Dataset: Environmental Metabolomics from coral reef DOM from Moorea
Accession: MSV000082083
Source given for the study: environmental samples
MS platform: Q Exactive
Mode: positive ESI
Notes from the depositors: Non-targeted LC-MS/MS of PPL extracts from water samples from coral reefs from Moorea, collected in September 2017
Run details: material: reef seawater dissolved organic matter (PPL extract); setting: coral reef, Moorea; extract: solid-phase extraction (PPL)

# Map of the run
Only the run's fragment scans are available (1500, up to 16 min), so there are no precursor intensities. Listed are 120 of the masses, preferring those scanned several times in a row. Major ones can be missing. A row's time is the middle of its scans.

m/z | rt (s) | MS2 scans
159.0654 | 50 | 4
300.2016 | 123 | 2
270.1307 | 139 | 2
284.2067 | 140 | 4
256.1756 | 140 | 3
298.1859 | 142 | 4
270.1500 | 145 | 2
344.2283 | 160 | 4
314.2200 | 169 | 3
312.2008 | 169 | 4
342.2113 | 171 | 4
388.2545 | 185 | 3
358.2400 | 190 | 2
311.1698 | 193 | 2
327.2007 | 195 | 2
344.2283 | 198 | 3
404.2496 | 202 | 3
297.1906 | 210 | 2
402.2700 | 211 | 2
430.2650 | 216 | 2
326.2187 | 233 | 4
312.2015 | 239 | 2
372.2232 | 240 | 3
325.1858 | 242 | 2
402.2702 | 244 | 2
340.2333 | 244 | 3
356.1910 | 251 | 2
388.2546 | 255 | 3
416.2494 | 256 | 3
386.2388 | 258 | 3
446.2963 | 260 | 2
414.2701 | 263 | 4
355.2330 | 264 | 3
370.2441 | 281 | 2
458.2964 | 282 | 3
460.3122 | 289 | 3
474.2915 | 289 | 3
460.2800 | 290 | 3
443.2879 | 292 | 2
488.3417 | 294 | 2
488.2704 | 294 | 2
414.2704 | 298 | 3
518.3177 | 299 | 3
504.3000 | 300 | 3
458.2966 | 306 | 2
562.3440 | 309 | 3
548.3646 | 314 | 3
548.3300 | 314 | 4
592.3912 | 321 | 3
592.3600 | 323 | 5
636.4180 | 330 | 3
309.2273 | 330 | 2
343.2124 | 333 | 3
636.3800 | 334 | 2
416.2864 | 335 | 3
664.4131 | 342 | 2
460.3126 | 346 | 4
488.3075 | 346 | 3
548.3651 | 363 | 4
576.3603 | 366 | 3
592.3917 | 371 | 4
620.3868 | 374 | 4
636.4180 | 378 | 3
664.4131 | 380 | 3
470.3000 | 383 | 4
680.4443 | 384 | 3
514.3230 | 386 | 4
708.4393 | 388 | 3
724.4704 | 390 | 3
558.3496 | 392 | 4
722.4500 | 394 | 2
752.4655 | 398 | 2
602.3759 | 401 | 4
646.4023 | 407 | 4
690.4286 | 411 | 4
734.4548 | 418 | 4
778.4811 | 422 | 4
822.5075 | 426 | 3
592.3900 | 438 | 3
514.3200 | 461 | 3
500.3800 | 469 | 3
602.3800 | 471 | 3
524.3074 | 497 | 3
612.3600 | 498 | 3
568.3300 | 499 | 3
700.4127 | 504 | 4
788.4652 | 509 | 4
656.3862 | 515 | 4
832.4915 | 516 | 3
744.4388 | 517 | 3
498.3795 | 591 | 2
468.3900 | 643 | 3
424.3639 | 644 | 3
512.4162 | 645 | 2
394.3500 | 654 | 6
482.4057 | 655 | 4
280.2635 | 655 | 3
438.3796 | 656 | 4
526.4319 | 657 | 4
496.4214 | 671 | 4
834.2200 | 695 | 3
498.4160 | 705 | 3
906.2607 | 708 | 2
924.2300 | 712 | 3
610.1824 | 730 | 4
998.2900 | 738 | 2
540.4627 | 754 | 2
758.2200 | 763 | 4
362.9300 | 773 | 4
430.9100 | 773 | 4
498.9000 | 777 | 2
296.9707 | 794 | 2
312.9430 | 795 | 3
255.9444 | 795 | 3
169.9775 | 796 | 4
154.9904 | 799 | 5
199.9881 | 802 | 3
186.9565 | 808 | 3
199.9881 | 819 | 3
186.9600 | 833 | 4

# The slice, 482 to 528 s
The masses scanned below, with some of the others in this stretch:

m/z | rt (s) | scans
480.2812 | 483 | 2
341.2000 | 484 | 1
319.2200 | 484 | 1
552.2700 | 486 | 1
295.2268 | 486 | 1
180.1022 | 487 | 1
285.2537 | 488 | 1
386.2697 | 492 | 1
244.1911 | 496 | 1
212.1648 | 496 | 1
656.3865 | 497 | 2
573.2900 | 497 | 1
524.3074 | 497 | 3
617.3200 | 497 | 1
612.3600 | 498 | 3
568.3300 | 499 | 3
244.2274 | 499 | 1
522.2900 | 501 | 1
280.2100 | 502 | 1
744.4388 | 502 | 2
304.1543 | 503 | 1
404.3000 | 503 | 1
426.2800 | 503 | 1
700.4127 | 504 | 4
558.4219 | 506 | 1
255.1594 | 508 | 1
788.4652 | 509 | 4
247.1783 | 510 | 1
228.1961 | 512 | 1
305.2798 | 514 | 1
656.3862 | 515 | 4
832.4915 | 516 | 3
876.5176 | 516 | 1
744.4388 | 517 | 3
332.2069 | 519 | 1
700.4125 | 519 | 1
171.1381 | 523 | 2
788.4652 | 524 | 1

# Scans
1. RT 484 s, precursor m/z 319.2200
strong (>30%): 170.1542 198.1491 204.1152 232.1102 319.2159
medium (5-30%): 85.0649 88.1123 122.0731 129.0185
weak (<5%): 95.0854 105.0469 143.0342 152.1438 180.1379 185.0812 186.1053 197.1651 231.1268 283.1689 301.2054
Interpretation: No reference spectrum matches. No confident formula. Low-mass fragments fit 88.1123 C5H14N+, 85.0649 C5H9O+.

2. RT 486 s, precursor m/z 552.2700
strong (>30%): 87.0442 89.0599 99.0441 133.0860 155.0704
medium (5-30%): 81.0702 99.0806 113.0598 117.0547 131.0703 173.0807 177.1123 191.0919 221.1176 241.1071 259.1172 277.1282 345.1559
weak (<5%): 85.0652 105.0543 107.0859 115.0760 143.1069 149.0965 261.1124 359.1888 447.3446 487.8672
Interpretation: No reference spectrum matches. No confident formula. Low-mass fragments fit 155.0704 C8H11O3+, 131.0703 C6H11O3+, 117.0547 C5H9O3+, 113.0598 C6H9O2+, 99.0806 C6H11O+, 99.0441 C5H7O2+, 89.0599 C4H9O2+, 87.0442 C4H7O2+, 81.0702 C6H9+. Commonly read as 89.0599 (polyethylene glycol unit), though other structures fit.

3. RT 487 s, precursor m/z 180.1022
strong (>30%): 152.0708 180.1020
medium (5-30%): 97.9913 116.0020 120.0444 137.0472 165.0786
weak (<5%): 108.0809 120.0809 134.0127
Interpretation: [M+H]+ of C10H13NO2; best candidate, uncertain: ethyl 4-(methylamino)benzoate, CCOC(=O)c1ccc(NC)cc1.
Chance of each structure for C10H13NO2 [M+H]+:
  ethyl 4-(methylamino)benzoate, CCOC(=O)c1ccc(NC)cc1 (0.54)
  not listed (0.46)
Peaks:
  m/z 180.1020 precursor
  m/z 165.0786 C9H11NO2+•
  m/z 152.0708 C8H10NO2+ loss of C2H4
  m/z 137.0472 C7H7NO2+•
  m/z 120.0444 C7H6NO+ loss of C3H8O

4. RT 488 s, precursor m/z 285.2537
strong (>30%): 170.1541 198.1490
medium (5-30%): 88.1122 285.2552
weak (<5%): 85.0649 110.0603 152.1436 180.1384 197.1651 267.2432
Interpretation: [M+H]+ of C16H32N2O2; best candidate, uncertain: N,N'-dipentylhexanediamide, CCCCCNC(=O)CCCCC(=O)NCCCCC. Class: Fatty Acyls.
Chance of each structure for C16H32N2O2 [M+H]+:
  N,N'-dipentylhexanediamide, CCCCCNC(=O)CCCCC(=O)NCCCCC (0.59)
  N,N'-bis(3-methylbutyl)hexanediamide, CC(C)CCNC(=O)CCCCC(=O)NCCC(C)C (0.06)
  not listed (0.35)
Peaks:
  m/z 285.2552 precursor
  m/z 198.1490 C11H20NO2+ loss of C5H13N
  m/z 197.1651 C11H21N2O+ loss of C5H12O
  m/z 170.1541 C10H20NO+
  m/z 88.1122 C5H14N+

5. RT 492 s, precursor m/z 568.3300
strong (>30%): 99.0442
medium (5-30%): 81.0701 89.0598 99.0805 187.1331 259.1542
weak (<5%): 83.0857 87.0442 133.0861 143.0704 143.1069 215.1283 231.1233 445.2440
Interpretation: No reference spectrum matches. Candidate ion formulas, none certain: C30H50NO7S+ 0.14. Low-mass fragments fit 99.0805 C6H11O+, 99.0442 C5H7O2+, 89.0598 C4H9O2+, 81.0701 C6H9+.

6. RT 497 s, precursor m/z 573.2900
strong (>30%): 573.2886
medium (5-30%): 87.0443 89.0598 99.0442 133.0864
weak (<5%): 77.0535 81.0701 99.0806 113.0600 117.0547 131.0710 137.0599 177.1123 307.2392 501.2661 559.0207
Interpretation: C26H46NaO12+; most likely C26H46O12 as [M+Na]+. No structure assigned.
Peaks:
  m/z 573.2886 precursor
  m/z 501.2661 C23H42NaO10+ loss of C3H4O2
  m/z 137.0599 C8H9O2+
  m/z 131.0710 C6H11O3+
  m/z 117.0547 C5H9O3+
  m/z 113.0600 C6H9O2+
  m/z 99.0806 C6H11O+
  m/z 99.0442 C5H7O2+
  m/z 89.0598 C4H9O2+
  m/z 87.0443 C4H7O2+
  m/z 81.0701 C6H9+

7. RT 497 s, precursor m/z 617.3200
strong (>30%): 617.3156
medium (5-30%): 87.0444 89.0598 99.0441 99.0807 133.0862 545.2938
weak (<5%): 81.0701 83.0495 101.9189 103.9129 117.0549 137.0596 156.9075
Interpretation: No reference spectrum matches. No confident formula. Low-mass fragments fit 117.0549 C5H9O3+, 99.0807 C6H11O+, 99.0441 C5H7O2+, 89.0598 C4H9O2+, 87.0444 C4H7O2+, 83.0495 C5H7O+, 81.0701 C6H9+. Commonly read as 89.0598 (polyethylene glycol unit), though other structures fit.

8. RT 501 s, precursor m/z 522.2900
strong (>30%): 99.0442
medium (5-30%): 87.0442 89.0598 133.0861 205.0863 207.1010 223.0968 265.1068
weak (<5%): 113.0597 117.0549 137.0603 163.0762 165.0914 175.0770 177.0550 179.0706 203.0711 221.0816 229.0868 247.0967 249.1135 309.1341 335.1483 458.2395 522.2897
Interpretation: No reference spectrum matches. Candidate ion formulas, none certain: C28H44NO6S+ 0.25; C24H44NO11+ 0.18. Low-mass fragments fit 99.0442 C5H7O2+, 89.0598 C4H9O2+, 87.0442 C4H7O2+.

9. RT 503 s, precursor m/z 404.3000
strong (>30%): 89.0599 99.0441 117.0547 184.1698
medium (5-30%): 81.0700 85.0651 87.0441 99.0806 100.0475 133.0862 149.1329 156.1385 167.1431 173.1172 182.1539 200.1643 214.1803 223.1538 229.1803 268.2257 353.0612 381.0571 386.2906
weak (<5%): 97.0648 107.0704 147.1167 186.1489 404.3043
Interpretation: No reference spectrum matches. Candidate ion formulas, none certain: C21H42NO6+ 0.79. The first would be C21H41NO6 as [M+H]+. Under C21H42NO6+: fragment formulas: 386.2906 C21H40NO5+, 229.1803 C13H25O3+, 223.1538 C10H23O5+, 214.1803 C12H24NO2+, 200.1643 C11H22NO2+, 186.1489 C10H20NO2+, 184.1698 C11H22NO+, 182.1539 C11H20NO+, 173.1172 C9H17O3+, 167.1431 C11H19O+, 156.1385 C9H18NO+, 149.1329 C11H17+, 147.1167 C11H15+, 117.0547 C5H9O3+, 99.0806 C6H11O+, 99.0441 C5H7O2+, 87.0441 C4H7O2+, 85.0651 C5H9O+, 81.0700 C6H9+.

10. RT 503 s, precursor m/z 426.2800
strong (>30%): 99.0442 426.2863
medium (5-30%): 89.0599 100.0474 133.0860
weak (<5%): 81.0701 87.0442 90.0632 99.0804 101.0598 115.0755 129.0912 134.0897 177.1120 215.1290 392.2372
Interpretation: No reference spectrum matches. No confident formula. Low-mass fragments fit 99.0442 C5H7O2+, 89.0599 C4H9O2+. Commonly read as 89.0599 (polyethylene glycol unit), though other structures fit.

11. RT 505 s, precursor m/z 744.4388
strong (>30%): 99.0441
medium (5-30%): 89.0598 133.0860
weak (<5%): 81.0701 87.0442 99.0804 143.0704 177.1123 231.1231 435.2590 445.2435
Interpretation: C34H66NO16+; most likely C34H62O16 as [M+NH4]+. No structure assigned.
Peaks:
  m/z 143.0704 C7H11O3+
  m/z 99.0804 C6H11O+
  m/z 99.0441 C5H7O2+
  m/z 89.0598 C4H9O2+
  m/z 87.0442 C4H7O2+

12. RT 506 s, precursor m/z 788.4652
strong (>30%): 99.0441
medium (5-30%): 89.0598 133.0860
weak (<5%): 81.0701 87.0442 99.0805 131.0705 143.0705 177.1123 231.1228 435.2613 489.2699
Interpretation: C36H70NO17+; most likely C36H66O17 as [M+NH4]+. No structure assigned.
Peaks:
  m/z 143.0705 C7H11O3+
  m/z 99.0805 C6H11O+
  m/z 99.0441 C5H7O2+
  m/z 89.0598 C4H9O2+
  m/z 87.0442 C4H7O2+

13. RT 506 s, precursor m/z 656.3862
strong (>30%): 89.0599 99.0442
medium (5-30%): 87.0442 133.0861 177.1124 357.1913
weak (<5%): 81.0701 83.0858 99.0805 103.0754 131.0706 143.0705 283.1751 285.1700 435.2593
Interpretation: C30H58NO14+; most likely C30H54O14 as [M+NH4]+. No structure assigned. Class: Carboxylic acids and derivatives.
Peaks:
  m/z 357.1913 C18H29O7+
  m/z 99.0805 C6H11O+
  m/z 99.0442 C5H7O2+
  m/z 89.0599 C4H9O2+
  m/z 87.0442 C4H7O2+
  m/z 81.0701 C6H9+

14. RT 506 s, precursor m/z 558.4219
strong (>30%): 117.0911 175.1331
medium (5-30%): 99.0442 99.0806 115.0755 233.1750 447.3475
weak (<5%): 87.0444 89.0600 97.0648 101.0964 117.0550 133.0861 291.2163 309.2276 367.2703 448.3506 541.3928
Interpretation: [M+NH4]+ of C27H56O10; best candidate, uncertain: PPG (9), CC(O)COC(C)COC(C)COC(C)COC(C)COC(C)COC(C)COC(C)COC(C)CO. Class: Organooxygen compounds.
Chance of each structure for C27H56O10 [M+NH4]+:
  PPG (9), CC(O)COC(C)COC(C)COC(C)COC(C)COC(C)COC(C)COC(C)COC(C)CO (0.67)
  not listed (0.33)
Peaks:
  m/z 233.1750 C12H25O4+
  m/z 175.1331 C9H19O3+
  m/z 117.0911 C6H13O2+
  m/z 115.0755 C6H11O2+
  m/z 99.0806 C6H11O+
  m/z 99.0442 C5H7O2+
  m/z 89.0600 C4H9O2+

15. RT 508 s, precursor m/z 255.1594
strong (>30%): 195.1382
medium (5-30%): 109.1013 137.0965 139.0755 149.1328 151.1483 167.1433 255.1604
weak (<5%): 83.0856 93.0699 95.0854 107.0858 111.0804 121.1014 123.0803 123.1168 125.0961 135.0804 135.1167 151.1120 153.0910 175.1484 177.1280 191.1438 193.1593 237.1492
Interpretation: The ion is C14H23O4+.
Peaks:
  m/z 255.1604 precursor
  m/z 195.1382 C12H19O2+ loss of C2H4O2
  m/z 167.1433 C11H19O+ loss of C3H4O3
  m/z 151.1483 C11H19+
  m/z 149.1328 C11H17+
  m/z 139.0755 C8H11O2+
  m/z 137.0965 C9H13O+
  m/z 135.0804 C9H11O+
  m/z 125.0961 C8H13O+
  m/z 109.1013 C8H13+
  m/z 95.0854 C7H11+

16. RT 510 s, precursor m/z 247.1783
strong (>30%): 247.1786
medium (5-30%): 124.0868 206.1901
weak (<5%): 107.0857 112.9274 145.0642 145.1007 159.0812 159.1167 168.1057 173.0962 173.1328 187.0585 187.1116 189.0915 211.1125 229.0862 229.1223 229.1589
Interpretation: The ion is C13H24N2NaO+. This ion alone may not settle the call.

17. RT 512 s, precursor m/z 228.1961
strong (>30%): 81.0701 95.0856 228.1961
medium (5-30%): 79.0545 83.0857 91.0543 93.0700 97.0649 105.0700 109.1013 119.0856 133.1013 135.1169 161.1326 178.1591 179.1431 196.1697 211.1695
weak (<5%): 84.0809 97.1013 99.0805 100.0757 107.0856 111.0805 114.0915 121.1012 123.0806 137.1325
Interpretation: The ion is C13H26NO2+.
Peaks:
  m/z 228.1961 precursor
  m/z 211.1695 C13H23O2+ loss of NH3
  m/z 196.1697 C12H22NO+ loss of CH4O
  m/z 179.1431 C12H19O+
  m/z 178.1591 C12H20N+
  m/z 161.1326 C12H17+
  m/z 137.1325 C10H17+ loss of C3H9NO2
  m/z 135.1169 C10H15+
  m/z 123.0806 C8H11O+
  m/z 121.1012 C9H13+
  m/z 119.0856 C9H11+
  m/z 114.0915 C6H12NO+
  m/z 111.0805 C7H11O+
  m/z 109.1013 C8H13+
  m/z 107.0856 C8H11+
  m/z 105.0700 C8H9+
  m/z 100.0757 C5H10NO+
  m/z 99.0805 C6H11O+
  m/z 97.1013 C7H13+
  m/z 97.0649 C6H9O+
  m/z 95.0856 C7H11+
  m/z 93.0700 C7H9+
  m/z 91.0543 C7H7+
  m/z 84.0809 C5H10N+
  m/z 83.0857 C6H11+
  m/z 81.0701 C6H9+
  m/z 79.0545 C6H7+

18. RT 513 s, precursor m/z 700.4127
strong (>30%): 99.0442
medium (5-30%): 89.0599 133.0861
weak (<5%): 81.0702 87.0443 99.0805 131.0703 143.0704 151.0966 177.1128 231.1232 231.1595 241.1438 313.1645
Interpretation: C32H62NO15+; most likely C32H58O15 as [M+NH4]+. No structure assigned. Class: Carboxylic acids and derivatives.
Peaks:
  m/z 143.0704 C7H11O3+
  m/z 99.0442 C5H7O2+
  m/z 89.0599 C4H9O2+

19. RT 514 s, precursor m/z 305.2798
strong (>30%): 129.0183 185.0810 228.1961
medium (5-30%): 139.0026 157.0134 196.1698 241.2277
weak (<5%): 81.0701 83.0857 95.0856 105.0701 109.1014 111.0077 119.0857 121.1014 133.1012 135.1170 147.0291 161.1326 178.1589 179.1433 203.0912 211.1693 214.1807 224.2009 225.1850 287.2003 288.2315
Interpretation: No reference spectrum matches. No confident formula.

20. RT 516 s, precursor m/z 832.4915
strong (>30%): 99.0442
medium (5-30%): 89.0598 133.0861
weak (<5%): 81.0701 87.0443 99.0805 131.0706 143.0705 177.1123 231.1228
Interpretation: C38H74NO18+; most likely C38H70O18 as [M+NH4]+. No structure assigned.
Peaks:
  m/z 99.0442 C5H7O2+
  m/z 89.0598 C4H9O2+
  m/z 87.0443 C4H7O2+

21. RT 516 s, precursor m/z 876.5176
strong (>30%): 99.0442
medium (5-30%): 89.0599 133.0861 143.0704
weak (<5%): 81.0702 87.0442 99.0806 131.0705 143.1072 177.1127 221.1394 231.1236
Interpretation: Best ion formula, uncertain: C40H78NO19+.
Peaks:
  m/z 143.0704 C7H11O3+
  m/z 99.0442 C5H7O2+
  m/z 89.0599 C4H9O2+
  m/z 87.0442 C4H7O2+

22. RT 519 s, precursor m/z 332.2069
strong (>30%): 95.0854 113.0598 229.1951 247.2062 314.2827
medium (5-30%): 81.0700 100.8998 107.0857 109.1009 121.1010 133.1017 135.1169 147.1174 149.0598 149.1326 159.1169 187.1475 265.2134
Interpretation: C16H30NO6+; most likely C16H26O6 as [M+NH4]+. No structure assigned. A better scan would help confirm this.
Peaks:
  m/z 187.1475 C14H19+
  m/z 159.1169 C12H15+
  m/z 149.1326 C11H17+
  m/z 149.0598 C9H9O2+
  m/z 147.1174 C11H15+
  m/z 135.1169 C10H15+
  m/z 121.1010 C9H13+
  m/z 113.0598 C6H9O2+
  m/z 109.1009 C8H13+
  m/z 107.0857 C8H11+
  m/z 95.0854 C7H11+
  m/z 81.0700 C6H9+

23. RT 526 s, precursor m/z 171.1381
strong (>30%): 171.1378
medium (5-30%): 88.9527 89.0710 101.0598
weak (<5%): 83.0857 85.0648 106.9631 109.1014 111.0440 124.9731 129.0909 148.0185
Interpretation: C10H19O2+; most likely C10H18O2 as [M+H]+. No structure assigned.

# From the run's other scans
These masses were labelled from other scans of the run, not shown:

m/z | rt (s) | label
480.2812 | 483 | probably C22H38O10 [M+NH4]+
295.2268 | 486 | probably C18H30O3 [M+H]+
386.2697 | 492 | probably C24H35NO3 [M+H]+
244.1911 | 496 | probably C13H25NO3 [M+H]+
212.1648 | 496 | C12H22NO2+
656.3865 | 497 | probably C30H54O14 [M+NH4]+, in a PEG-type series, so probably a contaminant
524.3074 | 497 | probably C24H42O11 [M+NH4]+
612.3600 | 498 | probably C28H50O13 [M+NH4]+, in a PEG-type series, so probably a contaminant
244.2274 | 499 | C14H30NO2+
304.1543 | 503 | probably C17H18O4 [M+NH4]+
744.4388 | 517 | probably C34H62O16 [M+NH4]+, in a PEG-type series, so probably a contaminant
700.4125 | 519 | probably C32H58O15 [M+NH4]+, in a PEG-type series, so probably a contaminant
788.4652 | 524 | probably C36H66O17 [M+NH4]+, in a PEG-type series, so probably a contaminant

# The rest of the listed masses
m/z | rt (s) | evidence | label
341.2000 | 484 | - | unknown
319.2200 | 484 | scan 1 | unknown
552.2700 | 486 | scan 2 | unknown
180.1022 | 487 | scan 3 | tentatively ethyl 4-(methylamino)benzoate, C10H13NO2 [M+H]+
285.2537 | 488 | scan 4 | tentatively N,N'-dipentylhexanediamide, C16H32N2O2 [M+H]+, usually a lab contaminant
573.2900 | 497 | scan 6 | probably C26H46O12 [M+Na]+
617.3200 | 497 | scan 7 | unknown
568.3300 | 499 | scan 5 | unknown
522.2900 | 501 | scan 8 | unknown
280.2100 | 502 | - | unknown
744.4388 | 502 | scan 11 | probably C34H62O16 [M+NH4]+, in a PEG-type series, so probably a contaminant
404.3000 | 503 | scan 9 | unknown
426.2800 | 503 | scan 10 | unknown
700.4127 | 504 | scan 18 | probably C32H58O15 [M+NH4]+, in a PEG-type series, so probably a contaminant
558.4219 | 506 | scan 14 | tentatively PPG (9), C27H56O10 [M+NH4]+, usually a lab contaminant
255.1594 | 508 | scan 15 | C14H23O4+
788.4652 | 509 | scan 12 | probably C36H66O17 [M+NH4]+, in a PEG-type series, so probably a contaminant
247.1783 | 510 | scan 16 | probably C13H24N2NaO+
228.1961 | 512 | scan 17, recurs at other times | C13H26NO2+ (perhaps background, or a peak's tail)
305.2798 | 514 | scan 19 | unknown
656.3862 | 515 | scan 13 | probably C30H54O14 [M+NH4]+, in a PEG-type series, so probably a contaminant
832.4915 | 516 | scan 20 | probably C38H70O18 [M+NH4]+, in a PEG-type series, so probably a contaminant
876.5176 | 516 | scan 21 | tentatively C40H78NO19+, in a PEG-type series, so probably a contaminant
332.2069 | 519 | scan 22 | probably C16H26O6 [M+NH4]+
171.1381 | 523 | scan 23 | probably C10H18O2 [M+H]+